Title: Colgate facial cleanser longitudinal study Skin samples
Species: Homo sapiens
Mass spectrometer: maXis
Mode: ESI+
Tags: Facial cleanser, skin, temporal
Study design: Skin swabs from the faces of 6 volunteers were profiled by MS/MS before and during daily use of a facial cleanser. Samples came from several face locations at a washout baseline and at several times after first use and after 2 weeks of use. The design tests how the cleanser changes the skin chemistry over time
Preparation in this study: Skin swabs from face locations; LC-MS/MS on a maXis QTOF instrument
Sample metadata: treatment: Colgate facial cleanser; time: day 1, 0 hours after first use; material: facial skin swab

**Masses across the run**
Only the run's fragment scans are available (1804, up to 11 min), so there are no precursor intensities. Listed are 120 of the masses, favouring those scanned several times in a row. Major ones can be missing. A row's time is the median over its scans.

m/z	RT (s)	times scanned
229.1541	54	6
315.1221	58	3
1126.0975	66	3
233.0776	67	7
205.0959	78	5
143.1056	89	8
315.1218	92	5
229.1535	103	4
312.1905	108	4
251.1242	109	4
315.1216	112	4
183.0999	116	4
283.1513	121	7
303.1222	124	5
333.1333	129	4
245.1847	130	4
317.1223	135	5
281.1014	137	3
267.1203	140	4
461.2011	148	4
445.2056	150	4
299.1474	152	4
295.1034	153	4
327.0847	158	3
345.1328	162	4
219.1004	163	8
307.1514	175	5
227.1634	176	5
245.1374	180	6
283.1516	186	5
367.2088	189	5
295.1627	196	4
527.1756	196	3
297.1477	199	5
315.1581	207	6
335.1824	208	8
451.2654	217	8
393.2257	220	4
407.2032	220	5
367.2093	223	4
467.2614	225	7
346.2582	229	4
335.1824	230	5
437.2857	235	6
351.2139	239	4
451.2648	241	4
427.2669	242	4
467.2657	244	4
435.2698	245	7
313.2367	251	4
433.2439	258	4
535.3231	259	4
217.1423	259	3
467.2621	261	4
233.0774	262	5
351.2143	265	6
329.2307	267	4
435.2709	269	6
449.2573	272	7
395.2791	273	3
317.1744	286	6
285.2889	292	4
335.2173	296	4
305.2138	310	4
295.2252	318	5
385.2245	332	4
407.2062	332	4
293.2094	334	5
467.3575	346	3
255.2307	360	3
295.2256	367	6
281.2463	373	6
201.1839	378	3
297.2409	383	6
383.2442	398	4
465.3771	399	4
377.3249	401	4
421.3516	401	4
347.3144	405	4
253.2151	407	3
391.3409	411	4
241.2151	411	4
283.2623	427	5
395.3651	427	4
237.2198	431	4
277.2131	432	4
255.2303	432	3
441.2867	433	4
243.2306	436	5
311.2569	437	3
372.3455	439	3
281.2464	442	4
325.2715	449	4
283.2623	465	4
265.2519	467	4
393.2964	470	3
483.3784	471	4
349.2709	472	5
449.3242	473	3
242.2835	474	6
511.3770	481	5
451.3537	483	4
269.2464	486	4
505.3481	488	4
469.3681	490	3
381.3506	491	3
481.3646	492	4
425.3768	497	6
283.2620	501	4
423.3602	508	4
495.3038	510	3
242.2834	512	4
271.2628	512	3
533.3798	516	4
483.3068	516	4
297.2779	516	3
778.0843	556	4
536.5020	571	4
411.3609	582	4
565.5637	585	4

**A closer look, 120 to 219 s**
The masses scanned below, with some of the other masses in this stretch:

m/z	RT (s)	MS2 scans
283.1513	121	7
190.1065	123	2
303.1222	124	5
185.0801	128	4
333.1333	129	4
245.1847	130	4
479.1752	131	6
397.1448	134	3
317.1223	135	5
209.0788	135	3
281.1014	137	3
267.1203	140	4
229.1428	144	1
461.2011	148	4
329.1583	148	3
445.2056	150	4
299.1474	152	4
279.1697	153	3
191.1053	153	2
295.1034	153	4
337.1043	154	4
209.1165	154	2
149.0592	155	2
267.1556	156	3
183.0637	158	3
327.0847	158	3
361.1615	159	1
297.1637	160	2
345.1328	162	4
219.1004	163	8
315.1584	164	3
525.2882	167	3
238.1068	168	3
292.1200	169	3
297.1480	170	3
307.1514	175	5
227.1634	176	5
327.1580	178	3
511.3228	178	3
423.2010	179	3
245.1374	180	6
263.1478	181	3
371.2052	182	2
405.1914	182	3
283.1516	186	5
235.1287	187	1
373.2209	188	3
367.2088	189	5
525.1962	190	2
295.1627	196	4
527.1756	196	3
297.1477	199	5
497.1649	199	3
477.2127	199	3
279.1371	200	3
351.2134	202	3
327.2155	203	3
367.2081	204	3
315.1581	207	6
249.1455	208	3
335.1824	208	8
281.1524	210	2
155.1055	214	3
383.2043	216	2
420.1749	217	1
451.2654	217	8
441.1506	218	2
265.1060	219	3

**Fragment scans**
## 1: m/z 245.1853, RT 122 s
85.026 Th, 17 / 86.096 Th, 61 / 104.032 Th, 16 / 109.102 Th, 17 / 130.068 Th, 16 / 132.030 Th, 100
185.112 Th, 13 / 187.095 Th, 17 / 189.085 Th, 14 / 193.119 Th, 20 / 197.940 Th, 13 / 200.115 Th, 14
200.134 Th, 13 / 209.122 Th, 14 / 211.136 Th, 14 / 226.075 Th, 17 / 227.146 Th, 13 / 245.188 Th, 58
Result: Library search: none. No formula scored well. By mass alone: 109.102 C8H13+, 86.096 C5H12N+.

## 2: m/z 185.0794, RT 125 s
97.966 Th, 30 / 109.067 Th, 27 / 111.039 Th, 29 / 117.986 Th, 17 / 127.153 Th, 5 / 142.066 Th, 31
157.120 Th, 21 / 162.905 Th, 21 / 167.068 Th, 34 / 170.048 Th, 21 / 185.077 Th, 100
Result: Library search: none. No formula scored well. Mass differences fit H2O to 167.068.

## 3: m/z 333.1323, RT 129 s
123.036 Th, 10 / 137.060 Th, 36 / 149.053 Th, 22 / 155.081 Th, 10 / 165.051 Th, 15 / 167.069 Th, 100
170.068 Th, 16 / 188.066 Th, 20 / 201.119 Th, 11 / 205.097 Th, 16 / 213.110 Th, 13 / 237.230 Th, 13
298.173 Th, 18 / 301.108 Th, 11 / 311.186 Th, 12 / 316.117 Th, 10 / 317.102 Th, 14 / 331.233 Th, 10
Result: Tentative composition C18H21O6+. Estimated probability 0.60.
Peak assignments: m/z 137.060 C8H9O2+; m/z 167.069 C9H11O3+; m/z 213.110 C11H17O4+; m/z 301.108 C17H17O5+; m/z 317.102 C17H17O6+

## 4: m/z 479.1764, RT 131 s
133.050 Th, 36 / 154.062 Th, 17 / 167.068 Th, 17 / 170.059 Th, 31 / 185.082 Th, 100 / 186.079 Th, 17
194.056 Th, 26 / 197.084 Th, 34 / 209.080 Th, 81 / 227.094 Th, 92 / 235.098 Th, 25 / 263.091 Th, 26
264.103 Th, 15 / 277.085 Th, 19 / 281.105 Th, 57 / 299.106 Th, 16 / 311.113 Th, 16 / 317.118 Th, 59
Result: Composition C20H31O13+; not identified further.

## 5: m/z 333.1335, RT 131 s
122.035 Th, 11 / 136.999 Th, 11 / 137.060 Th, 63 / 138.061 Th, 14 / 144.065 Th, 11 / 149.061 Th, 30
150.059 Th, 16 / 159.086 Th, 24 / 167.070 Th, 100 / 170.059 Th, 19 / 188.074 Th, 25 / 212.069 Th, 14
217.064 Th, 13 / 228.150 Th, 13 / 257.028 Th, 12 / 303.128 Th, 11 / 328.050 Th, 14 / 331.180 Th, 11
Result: Tentative composition C18H21O6+.

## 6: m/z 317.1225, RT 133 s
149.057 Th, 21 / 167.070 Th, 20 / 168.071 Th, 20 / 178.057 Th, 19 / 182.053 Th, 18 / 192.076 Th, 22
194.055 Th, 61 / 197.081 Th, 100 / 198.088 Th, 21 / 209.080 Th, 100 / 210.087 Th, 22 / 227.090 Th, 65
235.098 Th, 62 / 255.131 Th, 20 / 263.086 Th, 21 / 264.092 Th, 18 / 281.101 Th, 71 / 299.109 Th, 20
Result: Composition C14H21O8+; not identified further. May be an in-source fragment.

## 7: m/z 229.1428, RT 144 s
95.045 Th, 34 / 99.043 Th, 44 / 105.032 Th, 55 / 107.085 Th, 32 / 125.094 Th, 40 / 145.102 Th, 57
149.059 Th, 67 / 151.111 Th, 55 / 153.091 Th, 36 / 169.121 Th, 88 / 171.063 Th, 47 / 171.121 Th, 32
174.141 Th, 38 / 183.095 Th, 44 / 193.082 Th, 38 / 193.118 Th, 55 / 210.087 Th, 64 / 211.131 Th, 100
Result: Composition C12H21O4+; not identified further.

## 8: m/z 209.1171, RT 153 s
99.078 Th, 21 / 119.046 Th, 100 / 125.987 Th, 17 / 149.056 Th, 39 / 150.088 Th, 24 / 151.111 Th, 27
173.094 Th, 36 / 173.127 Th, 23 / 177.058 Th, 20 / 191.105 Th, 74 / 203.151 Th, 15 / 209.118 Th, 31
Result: Tentative composition C12H17O3+. Much of the strong signal is not assigned to this ion.

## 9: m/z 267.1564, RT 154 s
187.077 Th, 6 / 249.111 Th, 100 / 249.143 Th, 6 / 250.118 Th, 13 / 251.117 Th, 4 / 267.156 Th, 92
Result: Tentative composition C15H23O4+. A better scan would help confirm this.

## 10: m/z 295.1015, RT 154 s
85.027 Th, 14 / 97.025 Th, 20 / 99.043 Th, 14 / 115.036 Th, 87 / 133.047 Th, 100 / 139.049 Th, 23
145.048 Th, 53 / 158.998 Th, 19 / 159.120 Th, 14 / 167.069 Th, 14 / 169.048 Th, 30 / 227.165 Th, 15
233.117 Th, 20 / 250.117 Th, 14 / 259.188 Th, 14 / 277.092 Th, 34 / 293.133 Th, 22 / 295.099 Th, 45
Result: Likely formula C11H18O9 ([M+H]+, ion C11H19O9+). Much of the strong signal is not assigned to this ion.

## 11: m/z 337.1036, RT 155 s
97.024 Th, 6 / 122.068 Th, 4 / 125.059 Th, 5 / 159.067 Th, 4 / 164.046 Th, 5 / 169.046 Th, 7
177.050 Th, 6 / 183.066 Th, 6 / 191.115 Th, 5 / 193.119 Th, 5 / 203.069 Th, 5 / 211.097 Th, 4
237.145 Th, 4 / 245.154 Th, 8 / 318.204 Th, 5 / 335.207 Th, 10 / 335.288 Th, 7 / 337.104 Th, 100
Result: Tentative composition C18H18NaO5+. Another ion of the same compound would help confirm this.

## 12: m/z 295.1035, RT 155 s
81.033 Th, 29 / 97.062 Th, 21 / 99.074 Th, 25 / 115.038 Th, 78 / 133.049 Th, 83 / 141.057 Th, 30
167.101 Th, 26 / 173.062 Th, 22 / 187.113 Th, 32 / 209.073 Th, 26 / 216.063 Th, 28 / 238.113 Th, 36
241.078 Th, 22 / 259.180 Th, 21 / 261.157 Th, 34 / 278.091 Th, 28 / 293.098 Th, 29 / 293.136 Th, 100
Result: Tentative composition C11H19O9+. A better scan would help confirm this. Much of the strong signal is not assigned to this ion.

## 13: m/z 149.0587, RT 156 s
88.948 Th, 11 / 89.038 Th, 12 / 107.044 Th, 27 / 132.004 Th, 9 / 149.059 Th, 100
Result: Tentative composition C9H9O2+.

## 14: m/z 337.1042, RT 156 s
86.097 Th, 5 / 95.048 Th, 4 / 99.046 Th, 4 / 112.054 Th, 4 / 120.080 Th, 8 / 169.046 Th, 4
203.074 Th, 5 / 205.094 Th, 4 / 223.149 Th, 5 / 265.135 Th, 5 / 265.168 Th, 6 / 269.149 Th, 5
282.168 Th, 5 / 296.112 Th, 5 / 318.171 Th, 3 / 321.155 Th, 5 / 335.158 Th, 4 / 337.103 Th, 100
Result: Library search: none. No formula scored well. By mass alone: 120.080 C8H10N+, 86.097 C5H12N+.

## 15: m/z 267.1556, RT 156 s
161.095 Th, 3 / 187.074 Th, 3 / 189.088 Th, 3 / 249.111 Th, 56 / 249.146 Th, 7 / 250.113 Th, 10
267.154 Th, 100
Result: Composition C13H24NaO4+; not identified further.

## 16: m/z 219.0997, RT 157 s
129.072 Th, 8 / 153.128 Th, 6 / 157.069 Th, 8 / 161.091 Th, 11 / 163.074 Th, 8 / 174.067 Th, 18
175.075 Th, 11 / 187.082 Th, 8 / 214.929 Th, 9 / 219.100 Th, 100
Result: Composition C13H15O3+; not identified further. A better scan would help confirm this.

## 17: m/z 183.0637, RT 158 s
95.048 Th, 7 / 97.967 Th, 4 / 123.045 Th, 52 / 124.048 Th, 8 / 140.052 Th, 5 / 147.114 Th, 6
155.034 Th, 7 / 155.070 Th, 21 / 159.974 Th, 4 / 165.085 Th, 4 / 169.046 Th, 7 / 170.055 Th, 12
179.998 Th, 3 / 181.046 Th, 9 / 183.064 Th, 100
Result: [M+H]+ of C9H10O4; a weak lead is Syringaldehyde, COc1cc(C=O)cc(OC)c1O or something close to it. A better scan would help confirm this. Estimated probability 0.57.
Chance of each structure for C9H10O4 [M+H]+: Syringaldehyde, COc1cc(C=O)cc(OC)c1O (0.12); COC(=O)C12C=CC(OO1)C1CC12 (0.03); 1,6-dioxaspiro[4.4]nona-2,8-dien-4-yl acetate, CC(=O)OC1C=COC12C=CCO2 (0.03); none of these (0.82)
Peak assignments: m/z 95.048 C6H7O+; m/z 123.045 C7H7O2+; m/z 155.034 C7H7O4+; m/z 155.070 C8H11O3+; m/z 183.064 C9H11O4+ (precursor)

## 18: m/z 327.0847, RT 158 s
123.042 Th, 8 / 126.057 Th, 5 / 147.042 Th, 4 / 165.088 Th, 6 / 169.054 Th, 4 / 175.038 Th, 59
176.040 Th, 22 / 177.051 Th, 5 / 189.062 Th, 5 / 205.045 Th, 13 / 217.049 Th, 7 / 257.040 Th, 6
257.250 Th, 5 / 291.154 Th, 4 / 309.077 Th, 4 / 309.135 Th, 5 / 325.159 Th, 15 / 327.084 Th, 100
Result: Tentative composition C18H15O6+. A better scan would help confirm this.

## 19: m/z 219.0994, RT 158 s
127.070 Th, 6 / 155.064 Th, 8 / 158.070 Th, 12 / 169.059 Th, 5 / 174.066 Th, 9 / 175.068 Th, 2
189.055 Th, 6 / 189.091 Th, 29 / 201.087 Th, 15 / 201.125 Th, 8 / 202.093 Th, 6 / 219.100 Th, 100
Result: Composition C13H15O3+; not identified further. A better scan would help confirm this.

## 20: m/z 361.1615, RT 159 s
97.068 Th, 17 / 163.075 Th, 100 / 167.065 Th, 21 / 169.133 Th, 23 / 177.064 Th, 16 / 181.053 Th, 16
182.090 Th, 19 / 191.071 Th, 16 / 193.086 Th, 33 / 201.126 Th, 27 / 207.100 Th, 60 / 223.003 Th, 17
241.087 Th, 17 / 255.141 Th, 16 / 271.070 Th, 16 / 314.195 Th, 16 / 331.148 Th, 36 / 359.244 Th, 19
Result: Composition C20H25O6+; not identified further. A better scan would help confirm this. Much of the strong signal is not assigned to this ion.

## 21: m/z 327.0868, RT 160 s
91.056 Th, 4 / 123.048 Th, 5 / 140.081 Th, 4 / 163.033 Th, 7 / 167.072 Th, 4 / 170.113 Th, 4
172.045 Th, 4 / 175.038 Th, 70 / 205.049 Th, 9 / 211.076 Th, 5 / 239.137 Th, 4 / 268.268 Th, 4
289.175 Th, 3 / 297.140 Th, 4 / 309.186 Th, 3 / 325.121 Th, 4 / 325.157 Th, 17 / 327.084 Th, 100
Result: Composition C18H15O6+; not identified further. A better scan would help confirm this. Estimated probability 0.92.
Peak assignments: m/z 175.038 C10H7O3+; m/z 205.049 C11H9O4+; m/z 211.076 C14H11O2+; m/z 327.084 C18H15O6+ (precursor)

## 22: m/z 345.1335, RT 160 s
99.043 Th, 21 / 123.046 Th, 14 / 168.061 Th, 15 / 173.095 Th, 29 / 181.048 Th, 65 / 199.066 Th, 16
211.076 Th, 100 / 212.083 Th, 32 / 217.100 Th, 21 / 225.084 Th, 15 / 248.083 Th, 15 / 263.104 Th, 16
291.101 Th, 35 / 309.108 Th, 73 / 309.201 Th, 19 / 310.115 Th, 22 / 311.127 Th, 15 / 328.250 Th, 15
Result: Likely formula C19H20O6 ([M+H]+, ion C19H21O6+).

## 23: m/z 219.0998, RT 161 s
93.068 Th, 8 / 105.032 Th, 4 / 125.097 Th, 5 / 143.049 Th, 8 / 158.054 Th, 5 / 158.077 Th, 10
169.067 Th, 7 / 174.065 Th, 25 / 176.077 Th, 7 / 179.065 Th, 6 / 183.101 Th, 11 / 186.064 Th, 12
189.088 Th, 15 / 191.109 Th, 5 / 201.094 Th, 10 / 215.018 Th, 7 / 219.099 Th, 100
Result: Composition C13H15O3+; not identified further. A better scan would help confirm this.

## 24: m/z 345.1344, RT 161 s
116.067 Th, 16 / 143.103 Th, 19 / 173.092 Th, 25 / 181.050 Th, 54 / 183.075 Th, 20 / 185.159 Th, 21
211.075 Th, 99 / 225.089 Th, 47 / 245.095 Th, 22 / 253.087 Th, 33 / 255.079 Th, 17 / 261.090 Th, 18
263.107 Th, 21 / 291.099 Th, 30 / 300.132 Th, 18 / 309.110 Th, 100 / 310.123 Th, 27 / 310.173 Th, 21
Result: Likely formula C19H20O6 ([M+H]+, ion C19H21O6+). A better scan would help confirm this. Estimated probability 0.75.
Peak assignments: m/z 181.050 C9H9O4+; m/z 211.075 C14H11O2+; m/z 225.089 C15H13O2+; m/z 245.095 C18H13O+; m/z 253.087 C16H13O3+; m/z 255.079 C19H11O+; m/z 261.090 C18H13O2+; m/z 263.107 C18H15O2+; m/z 291.099 C19H15O3+; m/z 309.110 C19H17O4+

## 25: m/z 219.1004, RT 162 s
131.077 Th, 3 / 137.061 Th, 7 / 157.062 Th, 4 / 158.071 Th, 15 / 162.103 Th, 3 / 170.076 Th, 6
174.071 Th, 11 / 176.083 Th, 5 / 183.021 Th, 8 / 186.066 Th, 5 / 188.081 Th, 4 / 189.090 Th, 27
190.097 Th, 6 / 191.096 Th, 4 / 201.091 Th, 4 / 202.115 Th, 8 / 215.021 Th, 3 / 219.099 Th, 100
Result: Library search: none. No formula scored well. Mass differences fit H2O to 201.091, CH2O to 189.090.

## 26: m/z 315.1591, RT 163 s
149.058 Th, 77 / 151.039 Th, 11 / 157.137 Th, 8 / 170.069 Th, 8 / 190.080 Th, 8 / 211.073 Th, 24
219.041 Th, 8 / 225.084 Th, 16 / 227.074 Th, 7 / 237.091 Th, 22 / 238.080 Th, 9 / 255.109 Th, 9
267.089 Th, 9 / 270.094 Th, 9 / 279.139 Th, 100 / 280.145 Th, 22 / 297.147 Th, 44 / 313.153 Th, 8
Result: Likely formula C19H22O4 ([M+H]+, ion C19H23O4+). Estimated probability 0.82.
Peak assignments: m/z 149.058 C9H9O2+; m/z 151.039 C8H7O3+; m/z 237.091 C16H13O2+; m/z 279.139 C19H19O2+; m/z 297.147 C19H21O3+

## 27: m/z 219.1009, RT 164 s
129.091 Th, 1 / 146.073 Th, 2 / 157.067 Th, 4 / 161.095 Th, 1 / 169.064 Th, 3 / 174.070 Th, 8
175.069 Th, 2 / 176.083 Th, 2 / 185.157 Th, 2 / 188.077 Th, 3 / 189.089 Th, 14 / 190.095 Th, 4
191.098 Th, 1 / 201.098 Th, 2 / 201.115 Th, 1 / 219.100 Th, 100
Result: Tentative composition C13H15O3+.

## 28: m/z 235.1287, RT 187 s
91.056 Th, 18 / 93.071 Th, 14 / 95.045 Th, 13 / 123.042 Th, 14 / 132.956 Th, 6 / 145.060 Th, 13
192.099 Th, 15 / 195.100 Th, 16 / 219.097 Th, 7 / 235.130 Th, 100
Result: Tentative composition C12H20NaO3+. A better scan would help confirm this.

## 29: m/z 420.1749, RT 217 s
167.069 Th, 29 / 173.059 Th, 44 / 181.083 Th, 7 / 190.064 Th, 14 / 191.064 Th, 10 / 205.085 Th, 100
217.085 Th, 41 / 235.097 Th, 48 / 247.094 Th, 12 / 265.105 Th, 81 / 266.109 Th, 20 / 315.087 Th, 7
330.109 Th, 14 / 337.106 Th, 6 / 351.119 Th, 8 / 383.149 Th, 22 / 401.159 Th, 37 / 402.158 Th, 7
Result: [M+H]+ of C22H26O8, probably syringaresinol, COc1cc(C2OCC3C(c4cc(OC)c(O)c(OC)c4)OCC23)cc(OC)c1O. Estimated probability 0.72. Likely class: Furanoid lignans. The selected precursor is its M+1 isotope peak.

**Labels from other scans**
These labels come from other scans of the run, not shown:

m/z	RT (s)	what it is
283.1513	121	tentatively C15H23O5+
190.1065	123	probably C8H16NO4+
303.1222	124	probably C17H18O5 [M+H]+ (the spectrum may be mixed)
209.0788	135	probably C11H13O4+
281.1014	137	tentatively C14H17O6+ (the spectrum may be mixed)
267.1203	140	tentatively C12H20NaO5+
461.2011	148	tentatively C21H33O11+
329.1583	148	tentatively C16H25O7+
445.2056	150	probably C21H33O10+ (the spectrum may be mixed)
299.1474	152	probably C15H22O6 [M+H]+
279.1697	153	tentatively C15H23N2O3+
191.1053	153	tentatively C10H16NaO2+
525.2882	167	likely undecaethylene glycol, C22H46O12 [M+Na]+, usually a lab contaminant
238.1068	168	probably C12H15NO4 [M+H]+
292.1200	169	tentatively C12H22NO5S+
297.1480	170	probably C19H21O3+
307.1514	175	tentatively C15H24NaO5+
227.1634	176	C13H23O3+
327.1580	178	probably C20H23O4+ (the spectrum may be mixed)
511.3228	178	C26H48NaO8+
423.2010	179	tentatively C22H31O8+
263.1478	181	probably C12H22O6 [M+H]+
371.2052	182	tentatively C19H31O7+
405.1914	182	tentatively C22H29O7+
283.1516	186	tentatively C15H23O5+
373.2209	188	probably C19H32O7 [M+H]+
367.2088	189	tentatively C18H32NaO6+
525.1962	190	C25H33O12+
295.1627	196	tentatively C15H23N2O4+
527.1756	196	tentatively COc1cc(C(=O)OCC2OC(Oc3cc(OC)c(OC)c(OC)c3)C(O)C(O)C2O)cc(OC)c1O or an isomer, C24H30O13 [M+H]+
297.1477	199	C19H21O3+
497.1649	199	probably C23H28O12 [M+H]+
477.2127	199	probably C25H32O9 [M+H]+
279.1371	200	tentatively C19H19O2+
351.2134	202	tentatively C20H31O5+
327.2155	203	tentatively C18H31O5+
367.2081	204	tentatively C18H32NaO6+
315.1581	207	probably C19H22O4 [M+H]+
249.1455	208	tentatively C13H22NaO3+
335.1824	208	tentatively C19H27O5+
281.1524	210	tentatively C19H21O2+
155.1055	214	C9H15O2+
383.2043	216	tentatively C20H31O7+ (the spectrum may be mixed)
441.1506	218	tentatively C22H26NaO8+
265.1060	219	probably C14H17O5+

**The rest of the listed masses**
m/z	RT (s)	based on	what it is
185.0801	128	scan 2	no label
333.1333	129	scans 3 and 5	tentatively C18H21O6+
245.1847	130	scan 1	no label
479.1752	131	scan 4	probably C20H31O13+
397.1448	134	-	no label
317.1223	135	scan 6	probably C14H21O8+
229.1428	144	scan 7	probably C12H21O4+
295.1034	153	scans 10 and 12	probably C11H18O9 [M+H]+ (the spectrum may be mixed)
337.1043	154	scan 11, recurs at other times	tentatively C18H18NaO5+ (perhaps background, or a peak's tail)
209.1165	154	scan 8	tentatively C12H17O3+ (the spectrum may be mixed)
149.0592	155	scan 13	tentatively C9H9O2+
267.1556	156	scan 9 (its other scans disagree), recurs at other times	tentatively C15H23O4+ (perhaps background, or a peak's tail)
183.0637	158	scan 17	tentatively Syringaldehyde or an isomer, C9H10O4 [M+H]+
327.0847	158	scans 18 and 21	tentatively C18H15O6+
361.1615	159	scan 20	probably C20H25O6+ (the spectrum may be mixed)
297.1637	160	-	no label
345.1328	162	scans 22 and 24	probably C19H20O6 [M+H]+
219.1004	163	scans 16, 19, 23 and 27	probably C13H15O3+
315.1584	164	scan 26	probably C19H22O4 [M+H]+
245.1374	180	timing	probably [M+H-H2O]+ of the molecule that gives 263.1478 (C12H22O6)
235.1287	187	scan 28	tentatively C12H20NaO3+
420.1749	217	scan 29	perhaps an isotope peak of C22H27O8+
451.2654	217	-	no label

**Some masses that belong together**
- At 181 s, 2 masses probably come from one molecule, C12H22O6: 263.1478 [M+H]+ and 245.1374 [M+H-H2O]+.